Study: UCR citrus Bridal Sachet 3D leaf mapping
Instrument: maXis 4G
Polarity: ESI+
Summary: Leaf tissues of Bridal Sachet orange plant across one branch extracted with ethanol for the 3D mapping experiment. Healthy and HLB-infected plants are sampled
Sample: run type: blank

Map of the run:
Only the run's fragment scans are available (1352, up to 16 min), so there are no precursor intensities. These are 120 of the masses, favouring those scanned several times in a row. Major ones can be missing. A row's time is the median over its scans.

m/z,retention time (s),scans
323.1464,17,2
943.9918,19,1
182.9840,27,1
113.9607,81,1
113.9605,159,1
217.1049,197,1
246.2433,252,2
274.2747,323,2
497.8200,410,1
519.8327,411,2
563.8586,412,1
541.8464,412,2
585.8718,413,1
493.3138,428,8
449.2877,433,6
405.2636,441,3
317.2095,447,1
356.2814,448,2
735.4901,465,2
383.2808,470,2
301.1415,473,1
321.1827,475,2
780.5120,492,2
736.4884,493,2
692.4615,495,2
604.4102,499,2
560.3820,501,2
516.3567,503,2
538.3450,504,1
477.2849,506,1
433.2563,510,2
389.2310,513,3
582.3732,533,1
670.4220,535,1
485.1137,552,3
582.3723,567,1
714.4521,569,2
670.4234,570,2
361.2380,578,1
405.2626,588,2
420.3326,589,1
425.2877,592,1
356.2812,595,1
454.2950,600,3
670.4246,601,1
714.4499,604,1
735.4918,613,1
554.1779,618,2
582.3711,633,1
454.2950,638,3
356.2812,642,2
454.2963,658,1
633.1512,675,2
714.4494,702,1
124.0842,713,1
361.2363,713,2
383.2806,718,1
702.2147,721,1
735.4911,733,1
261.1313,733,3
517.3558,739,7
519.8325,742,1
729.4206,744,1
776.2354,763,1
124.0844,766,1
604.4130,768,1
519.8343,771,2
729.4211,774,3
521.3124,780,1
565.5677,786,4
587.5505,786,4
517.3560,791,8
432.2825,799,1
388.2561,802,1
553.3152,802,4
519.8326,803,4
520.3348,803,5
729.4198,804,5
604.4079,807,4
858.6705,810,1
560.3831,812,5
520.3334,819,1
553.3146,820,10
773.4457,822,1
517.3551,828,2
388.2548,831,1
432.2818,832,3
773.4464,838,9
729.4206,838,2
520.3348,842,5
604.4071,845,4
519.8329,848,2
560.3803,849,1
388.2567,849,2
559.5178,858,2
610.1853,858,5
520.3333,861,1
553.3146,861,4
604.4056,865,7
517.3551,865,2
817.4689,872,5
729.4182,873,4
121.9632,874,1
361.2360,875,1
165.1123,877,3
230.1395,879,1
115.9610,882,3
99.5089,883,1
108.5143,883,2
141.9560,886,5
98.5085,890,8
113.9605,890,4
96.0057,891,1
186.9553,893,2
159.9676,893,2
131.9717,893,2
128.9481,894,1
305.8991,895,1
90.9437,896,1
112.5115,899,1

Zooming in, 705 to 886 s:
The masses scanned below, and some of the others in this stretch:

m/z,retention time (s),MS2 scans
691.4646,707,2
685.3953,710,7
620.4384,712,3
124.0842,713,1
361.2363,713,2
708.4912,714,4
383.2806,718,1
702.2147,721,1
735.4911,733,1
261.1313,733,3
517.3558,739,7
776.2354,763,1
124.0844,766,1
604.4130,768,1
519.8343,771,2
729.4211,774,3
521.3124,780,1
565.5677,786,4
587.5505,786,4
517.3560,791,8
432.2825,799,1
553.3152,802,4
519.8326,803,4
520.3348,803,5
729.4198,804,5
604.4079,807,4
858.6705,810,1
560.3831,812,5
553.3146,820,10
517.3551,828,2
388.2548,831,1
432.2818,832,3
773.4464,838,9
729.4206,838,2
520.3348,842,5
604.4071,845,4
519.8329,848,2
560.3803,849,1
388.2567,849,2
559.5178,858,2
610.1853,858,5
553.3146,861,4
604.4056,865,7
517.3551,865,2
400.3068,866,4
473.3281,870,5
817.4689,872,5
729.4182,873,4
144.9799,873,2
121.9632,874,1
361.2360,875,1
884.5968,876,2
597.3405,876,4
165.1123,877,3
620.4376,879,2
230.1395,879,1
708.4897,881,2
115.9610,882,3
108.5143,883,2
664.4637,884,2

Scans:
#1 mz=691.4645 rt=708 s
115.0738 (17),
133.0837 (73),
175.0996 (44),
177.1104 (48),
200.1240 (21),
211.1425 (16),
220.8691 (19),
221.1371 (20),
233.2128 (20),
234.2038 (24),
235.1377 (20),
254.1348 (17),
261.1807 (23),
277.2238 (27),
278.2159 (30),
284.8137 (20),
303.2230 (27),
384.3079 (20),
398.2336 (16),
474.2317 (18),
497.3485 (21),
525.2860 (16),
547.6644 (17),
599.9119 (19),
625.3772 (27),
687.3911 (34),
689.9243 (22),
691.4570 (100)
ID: Tentative composition C36H67O12+. A better scan would help confirm this. Much of the strong signal is not assigned to this ion.

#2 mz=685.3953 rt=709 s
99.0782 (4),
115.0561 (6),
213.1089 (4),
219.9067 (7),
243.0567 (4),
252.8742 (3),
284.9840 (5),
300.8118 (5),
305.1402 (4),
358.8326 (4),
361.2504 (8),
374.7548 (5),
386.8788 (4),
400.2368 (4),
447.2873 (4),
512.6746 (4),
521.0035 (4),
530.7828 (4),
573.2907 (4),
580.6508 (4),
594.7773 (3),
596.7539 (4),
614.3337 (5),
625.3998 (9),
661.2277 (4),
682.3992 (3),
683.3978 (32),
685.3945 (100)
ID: Tentative composition C37H58NaO10+. A better scan would help confirm this.

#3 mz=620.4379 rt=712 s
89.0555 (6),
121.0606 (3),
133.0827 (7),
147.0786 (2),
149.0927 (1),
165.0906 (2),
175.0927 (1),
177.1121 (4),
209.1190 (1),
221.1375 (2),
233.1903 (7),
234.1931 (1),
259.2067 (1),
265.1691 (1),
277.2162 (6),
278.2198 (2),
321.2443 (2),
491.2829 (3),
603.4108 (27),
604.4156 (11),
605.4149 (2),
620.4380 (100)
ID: Tentatively Igepal CA, CC(C)(C)CC(C)(C)c1ccc(OCCOCCOCCOCCOCCOCCOCCOCCOCCO)cc1 (C32H58O10, [M+NH4]+).
Structure candidates for C32H58O10 [M+NH4]+, most likely first:
- 59% Igepal CA, CC(C)(C)CC(C)(C)c1ccc(OCCOCCOCCOCCOCCOCCOCCOCCOCCO)cc1
- 13% CCCCCCCCc1ccc(OCCOCCOCCOCCOCCOCCOCCOCCOCCO)cc1
- 28% none of these
Annotated peaks:
- m/z 147.0786 C10H11O+
- m/z 221.1375 C10H21O5+
- m/z 491.2829 C24H43O10+
- m/z 603.4108 C32H59O10+
- m/z 620.4380 C32H62NO10+ precursor

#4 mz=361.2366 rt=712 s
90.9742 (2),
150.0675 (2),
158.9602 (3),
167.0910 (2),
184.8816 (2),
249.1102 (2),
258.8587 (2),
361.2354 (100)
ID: The ion is C20H34NaO4+. Another ion of the same compound would help confirm this.

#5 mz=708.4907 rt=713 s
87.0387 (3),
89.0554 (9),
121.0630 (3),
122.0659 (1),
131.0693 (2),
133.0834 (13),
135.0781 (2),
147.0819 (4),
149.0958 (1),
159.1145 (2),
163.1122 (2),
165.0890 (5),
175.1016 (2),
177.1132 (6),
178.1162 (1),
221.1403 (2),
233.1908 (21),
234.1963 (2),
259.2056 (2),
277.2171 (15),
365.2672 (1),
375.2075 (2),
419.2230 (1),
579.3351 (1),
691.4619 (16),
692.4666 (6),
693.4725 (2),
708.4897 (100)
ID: Tentatively Octoxynol-11, CC(C)(C)CC(C)(C)c1ccc(OCCOCCOCCOCCOCCOCCOCCOCCOCCOCCOCCO)cc1 (C36H66O12, [M+NH4]+).
Structure candidates for C36H66O12 [M+NH4]+, most likely first:
- 50% Octoxynol-11, CC(C)(C)CC(C)(C)c1ccc(OCCOCCOCCOCCOCCOCCOCCOCCOCCOCCOCCO)cc1
- 11% CCCCCCCCc1ccc(OCCOCCOCCOCCOCCOCCOCCOCCOCCOCCOCCO)cc1
- 39% none of these
Annotated peaks:
- m/z 131.0693 C6H11O3+
- m/z 149.0958 C10H13O+
- m/z 163.1122 C11H15O+
- m/z 259.2056 C18H27O+
- m/z 365.2672 C22H37O4+
- m/z 375.2075 C29H27+
- m/z 419.2230 C20H35O9+
- m/z 579.3351 C28H51O12+
- m/z 691.4619 C36H67O12+
- m/z 708.4897 C36H70NO12+ precursor

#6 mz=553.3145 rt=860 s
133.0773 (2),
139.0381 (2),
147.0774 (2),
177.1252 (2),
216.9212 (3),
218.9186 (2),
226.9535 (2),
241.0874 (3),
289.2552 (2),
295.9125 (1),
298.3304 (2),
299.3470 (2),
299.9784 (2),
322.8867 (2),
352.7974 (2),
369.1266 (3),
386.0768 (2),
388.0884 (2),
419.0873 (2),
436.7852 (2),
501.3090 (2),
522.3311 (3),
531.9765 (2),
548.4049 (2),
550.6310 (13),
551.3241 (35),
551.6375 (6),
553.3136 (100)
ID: The ion is C28H50KO8+. Another ion of the same compound would help confirm this.

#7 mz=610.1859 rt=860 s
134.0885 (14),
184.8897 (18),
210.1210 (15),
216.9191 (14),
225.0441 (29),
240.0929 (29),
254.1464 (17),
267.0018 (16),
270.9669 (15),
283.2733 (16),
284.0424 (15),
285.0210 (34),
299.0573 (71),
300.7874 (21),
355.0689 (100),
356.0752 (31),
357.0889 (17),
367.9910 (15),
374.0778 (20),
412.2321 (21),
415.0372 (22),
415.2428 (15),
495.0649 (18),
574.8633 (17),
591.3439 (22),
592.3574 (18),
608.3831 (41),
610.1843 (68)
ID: Likely siloxane background ion. A better scan would help confirm this.

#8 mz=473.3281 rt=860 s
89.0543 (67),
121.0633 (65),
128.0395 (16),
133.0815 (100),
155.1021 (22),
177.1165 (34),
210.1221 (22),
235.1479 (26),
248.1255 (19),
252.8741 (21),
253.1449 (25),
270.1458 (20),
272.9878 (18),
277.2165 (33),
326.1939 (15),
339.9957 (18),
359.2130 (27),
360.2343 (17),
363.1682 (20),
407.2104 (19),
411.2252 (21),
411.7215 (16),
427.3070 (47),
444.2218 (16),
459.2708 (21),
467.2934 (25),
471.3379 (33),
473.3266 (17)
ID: Tentative composition C29H45O5+. A better scan would help confirm this. Much of the strong signal is not assigned to this ion.

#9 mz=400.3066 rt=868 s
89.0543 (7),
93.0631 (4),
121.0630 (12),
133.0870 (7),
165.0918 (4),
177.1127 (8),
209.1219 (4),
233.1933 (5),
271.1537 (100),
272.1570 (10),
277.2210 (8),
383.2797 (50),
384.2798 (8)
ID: Tentatively Triton X-45(n=4), CC(C)(C)CC(C)(C)c1ccc(OCCOCCOCCOCCO)cc1 (C22H38O5, [M+NH4]+).
Structure candidates for C22H38O5 [M+NH4]+, most likely first:
- 66% Triton X-45(n=4), CC(C)(C)CC(C)(C)c1ccc(OCCOCCOCCOCCO)cc1
- 3% CCCCCC(C)(C)c1ccc(OCCOCCOCCOCCO)cc1
- 31% none of these
Annotated peaks:
- m/z 271.1537 C14H23O5+
- m/z 383.2797 C22H39O5+

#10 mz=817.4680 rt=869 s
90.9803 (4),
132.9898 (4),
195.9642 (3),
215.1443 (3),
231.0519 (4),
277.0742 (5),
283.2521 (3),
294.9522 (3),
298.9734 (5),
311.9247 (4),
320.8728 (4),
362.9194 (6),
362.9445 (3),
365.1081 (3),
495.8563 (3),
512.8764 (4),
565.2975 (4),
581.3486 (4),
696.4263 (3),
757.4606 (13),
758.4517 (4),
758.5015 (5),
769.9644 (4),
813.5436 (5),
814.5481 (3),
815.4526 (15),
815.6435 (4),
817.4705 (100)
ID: Tentative composition C40H74KO14+. Another ion of the same compound would help confirm this.

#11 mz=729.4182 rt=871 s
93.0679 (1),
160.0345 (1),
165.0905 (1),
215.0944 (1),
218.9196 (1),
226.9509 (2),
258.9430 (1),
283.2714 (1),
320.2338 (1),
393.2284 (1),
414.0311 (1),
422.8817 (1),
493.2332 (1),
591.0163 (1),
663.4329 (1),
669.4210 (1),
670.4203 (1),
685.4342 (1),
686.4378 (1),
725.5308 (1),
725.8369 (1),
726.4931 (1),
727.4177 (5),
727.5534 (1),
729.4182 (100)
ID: Tentative composition C39H62NaO11+. A better scan would help confirm this.

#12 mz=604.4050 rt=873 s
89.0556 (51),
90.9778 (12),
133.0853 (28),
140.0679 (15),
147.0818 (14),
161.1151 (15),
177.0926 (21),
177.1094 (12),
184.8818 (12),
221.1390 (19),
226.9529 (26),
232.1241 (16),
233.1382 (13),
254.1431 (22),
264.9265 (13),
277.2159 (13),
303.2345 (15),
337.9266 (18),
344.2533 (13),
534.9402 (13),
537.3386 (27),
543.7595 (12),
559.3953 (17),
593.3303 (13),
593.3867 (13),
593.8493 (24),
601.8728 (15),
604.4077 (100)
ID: Tentative composition C28H62NO10S+. The call may need more than this one scan.

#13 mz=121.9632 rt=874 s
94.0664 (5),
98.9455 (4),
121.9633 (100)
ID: Likely inorganic or metal-containing ion. A better scan would help confirm this.

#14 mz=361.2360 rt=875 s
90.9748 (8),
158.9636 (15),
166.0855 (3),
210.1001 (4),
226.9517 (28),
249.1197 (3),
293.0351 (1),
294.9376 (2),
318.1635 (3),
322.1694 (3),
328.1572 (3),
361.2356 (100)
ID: Tentative composition C20H34NaO4+. A better scan would help confirm this.

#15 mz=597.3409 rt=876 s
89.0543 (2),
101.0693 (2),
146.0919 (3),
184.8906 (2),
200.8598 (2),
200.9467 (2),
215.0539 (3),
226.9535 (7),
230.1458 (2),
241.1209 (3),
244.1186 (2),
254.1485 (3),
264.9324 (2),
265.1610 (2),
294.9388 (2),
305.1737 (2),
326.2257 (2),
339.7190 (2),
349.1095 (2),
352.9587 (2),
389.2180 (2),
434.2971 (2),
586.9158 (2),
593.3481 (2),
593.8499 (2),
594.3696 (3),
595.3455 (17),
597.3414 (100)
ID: The ion is C30H54KO9+. Another ion of the same compound would help confirm this.

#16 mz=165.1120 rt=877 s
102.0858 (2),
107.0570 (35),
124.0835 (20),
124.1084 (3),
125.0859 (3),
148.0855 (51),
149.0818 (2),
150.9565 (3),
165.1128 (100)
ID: Tentative composition C8H13N4+. A better scan would help confirm this.

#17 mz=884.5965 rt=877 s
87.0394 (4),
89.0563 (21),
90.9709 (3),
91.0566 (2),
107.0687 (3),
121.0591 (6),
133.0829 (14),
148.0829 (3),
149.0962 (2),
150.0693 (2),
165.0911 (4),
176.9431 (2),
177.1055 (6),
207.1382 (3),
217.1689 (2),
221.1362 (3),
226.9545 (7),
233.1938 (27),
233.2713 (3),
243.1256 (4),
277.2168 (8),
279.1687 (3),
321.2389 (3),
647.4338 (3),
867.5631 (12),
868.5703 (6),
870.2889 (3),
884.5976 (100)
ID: Losses from the precursor: NH3 to 867.5631. Fragments with one fitting formula: 107.0687 C4H11O3+.

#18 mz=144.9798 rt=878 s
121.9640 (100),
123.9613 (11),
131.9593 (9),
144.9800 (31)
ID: Likely inorganic or metal-containing ion. A better scan would help confirm this.

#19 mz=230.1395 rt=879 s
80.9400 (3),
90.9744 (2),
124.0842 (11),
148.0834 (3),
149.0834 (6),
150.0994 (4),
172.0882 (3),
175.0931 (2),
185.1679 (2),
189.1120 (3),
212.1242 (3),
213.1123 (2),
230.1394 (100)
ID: The ion is C12H16N5+. A better scan would help confirm this.

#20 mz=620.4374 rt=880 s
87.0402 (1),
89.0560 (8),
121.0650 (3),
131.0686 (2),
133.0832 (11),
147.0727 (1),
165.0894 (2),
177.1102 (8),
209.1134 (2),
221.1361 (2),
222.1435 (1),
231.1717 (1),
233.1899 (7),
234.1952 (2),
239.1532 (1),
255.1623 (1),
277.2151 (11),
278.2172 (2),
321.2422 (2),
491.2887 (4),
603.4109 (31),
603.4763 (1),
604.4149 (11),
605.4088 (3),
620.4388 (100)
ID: Tentatively Igepal CA, CC(C)(C)CC(C)(C)c1ccc(OCCOCCOCCOCCOCCOCCOCCOCCOCCO)cc1 (C32H58O10, [M+NH4]+). Likely class: Benzene and substituted derivatives.
Structure candidates for C32H58O10 [M+NH4]+, most likely first:
- 58% Igepal CA, CC(C)(C)CC(C)(C)c1ccc(OCCOCCOCCOCCOCCOCCOCCOCCOCCO)cc1
- 13% CCCCCCCCc1ccc(OCCOCCOCCOCCOCCOCCOCCOCCOCCO)cc1
- 29% none of these
Annotated peaks:
- m/z 131.0686 C6H11O3+
- m/z 221.1361 C10H21O5+
- m/z 321.2422 C20H33O3+
- m/z 603.4109 C32H59O10+
- m/z 620.4388 C32H62NO10+ precursor

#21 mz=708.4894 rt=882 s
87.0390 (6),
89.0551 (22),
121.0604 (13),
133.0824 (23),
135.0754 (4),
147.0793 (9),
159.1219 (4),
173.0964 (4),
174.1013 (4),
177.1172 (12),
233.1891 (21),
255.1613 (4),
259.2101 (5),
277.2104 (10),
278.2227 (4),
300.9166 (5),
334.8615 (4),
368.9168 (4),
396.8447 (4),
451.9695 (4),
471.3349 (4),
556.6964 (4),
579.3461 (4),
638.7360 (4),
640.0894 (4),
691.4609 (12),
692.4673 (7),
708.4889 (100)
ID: The ion is C36H70NO12+. A better scan would help confirm this.

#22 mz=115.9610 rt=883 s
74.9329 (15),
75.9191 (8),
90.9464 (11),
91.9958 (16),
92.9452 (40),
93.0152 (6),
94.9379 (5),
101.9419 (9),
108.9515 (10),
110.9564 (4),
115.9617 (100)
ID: Likely inorganic or metal-containing ion. A better scan would help confirm this.

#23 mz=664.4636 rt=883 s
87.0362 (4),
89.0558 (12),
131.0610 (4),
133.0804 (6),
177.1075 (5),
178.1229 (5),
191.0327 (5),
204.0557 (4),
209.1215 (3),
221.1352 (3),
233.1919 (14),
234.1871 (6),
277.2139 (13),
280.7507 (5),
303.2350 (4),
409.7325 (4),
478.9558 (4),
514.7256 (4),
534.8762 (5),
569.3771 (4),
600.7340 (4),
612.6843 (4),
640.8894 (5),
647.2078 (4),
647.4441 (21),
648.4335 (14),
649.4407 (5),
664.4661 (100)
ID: Tentative composition C34H66NO11+.

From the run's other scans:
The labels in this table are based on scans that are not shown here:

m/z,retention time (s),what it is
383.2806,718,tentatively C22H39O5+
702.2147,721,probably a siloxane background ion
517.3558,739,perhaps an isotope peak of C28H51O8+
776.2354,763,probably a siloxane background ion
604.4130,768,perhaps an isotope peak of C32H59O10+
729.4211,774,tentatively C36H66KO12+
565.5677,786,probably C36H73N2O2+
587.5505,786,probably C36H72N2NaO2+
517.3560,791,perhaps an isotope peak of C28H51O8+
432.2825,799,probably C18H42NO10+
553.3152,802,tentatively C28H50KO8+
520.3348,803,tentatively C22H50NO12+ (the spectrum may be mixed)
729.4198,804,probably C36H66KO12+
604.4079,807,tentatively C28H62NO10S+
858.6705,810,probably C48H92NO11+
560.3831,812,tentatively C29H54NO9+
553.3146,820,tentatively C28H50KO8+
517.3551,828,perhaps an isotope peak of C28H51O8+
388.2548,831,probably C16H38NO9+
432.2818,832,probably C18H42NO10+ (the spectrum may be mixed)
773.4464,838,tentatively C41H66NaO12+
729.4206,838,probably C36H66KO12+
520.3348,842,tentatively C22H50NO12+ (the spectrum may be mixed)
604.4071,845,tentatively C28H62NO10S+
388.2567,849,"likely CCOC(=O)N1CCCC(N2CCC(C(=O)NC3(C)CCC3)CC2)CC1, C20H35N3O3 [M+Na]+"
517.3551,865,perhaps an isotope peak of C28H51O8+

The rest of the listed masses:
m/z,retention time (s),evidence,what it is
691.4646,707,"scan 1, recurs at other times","tentatively C36H67O12+ (the spectrum may be mixed) (perhaps background, or a peak's tail)"
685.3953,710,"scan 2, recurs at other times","tentatively C37H58NaO10+ (perhaps background, or a peak's tail)"
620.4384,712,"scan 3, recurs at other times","tentatively Igepal CA, C32H58O10 [M+NH4]+, usually a lab contaminant (perhaps background, or a peak's tail)"
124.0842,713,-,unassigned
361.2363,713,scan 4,probably C20H34NaO4+
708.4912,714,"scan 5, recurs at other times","tentatively Octoxynol-11, C36H66O12 [M+NH4]+, usually a lab contaminant (perhaps background, or a peak's tail)"
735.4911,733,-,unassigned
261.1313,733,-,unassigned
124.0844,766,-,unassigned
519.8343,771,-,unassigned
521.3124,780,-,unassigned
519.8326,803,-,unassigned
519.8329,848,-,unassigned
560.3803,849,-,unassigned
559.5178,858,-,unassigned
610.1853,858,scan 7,probably a siloxane background ion
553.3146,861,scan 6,probably C28H50KO8+
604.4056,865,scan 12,tentatively C28H62NO10S+
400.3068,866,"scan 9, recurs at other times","tentatively Triton X-45(n=4), C22H38O5 [M+NH4]+, usually a lab contaminant (perhaps background, or a peak's tail)"
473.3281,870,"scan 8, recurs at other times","tentatively C29H45O5+ (the spectrum may be mixed) (perhaps background, or a peak's tail)"
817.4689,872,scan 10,tentatively C40H74KO14+
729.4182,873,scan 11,tentatively C39H62NaO11+
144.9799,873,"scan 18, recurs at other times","probably an inorganic or metal-containing ion (perhaps background, or a peak's tail)"
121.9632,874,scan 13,probably an inorganic or metal-containing ion
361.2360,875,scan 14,tentatively C20H34NaO4+
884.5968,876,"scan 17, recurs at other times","unassigned (perhaps background, or a peak's tail)"
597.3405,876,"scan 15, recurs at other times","probably C30H54KO9+ (perhaps background, or a peak's tail)"
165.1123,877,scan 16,tentatively C8H13N4+
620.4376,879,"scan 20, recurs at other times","tentatively Igepal CA, C32H58O10 [M+NH4]+, usually a lab contaminant (perhaps background, or a peak's tail)"
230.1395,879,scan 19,probably C12H16N5+
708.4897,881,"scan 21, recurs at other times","probably C36H70NO12+ (perhaps background, or a peak's tail)"
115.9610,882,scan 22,probably an inorganic or metal-containing ion
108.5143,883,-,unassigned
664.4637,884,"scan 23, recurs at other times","tentatively C34H66NO11+ (perhaps background, or a peak's tail)"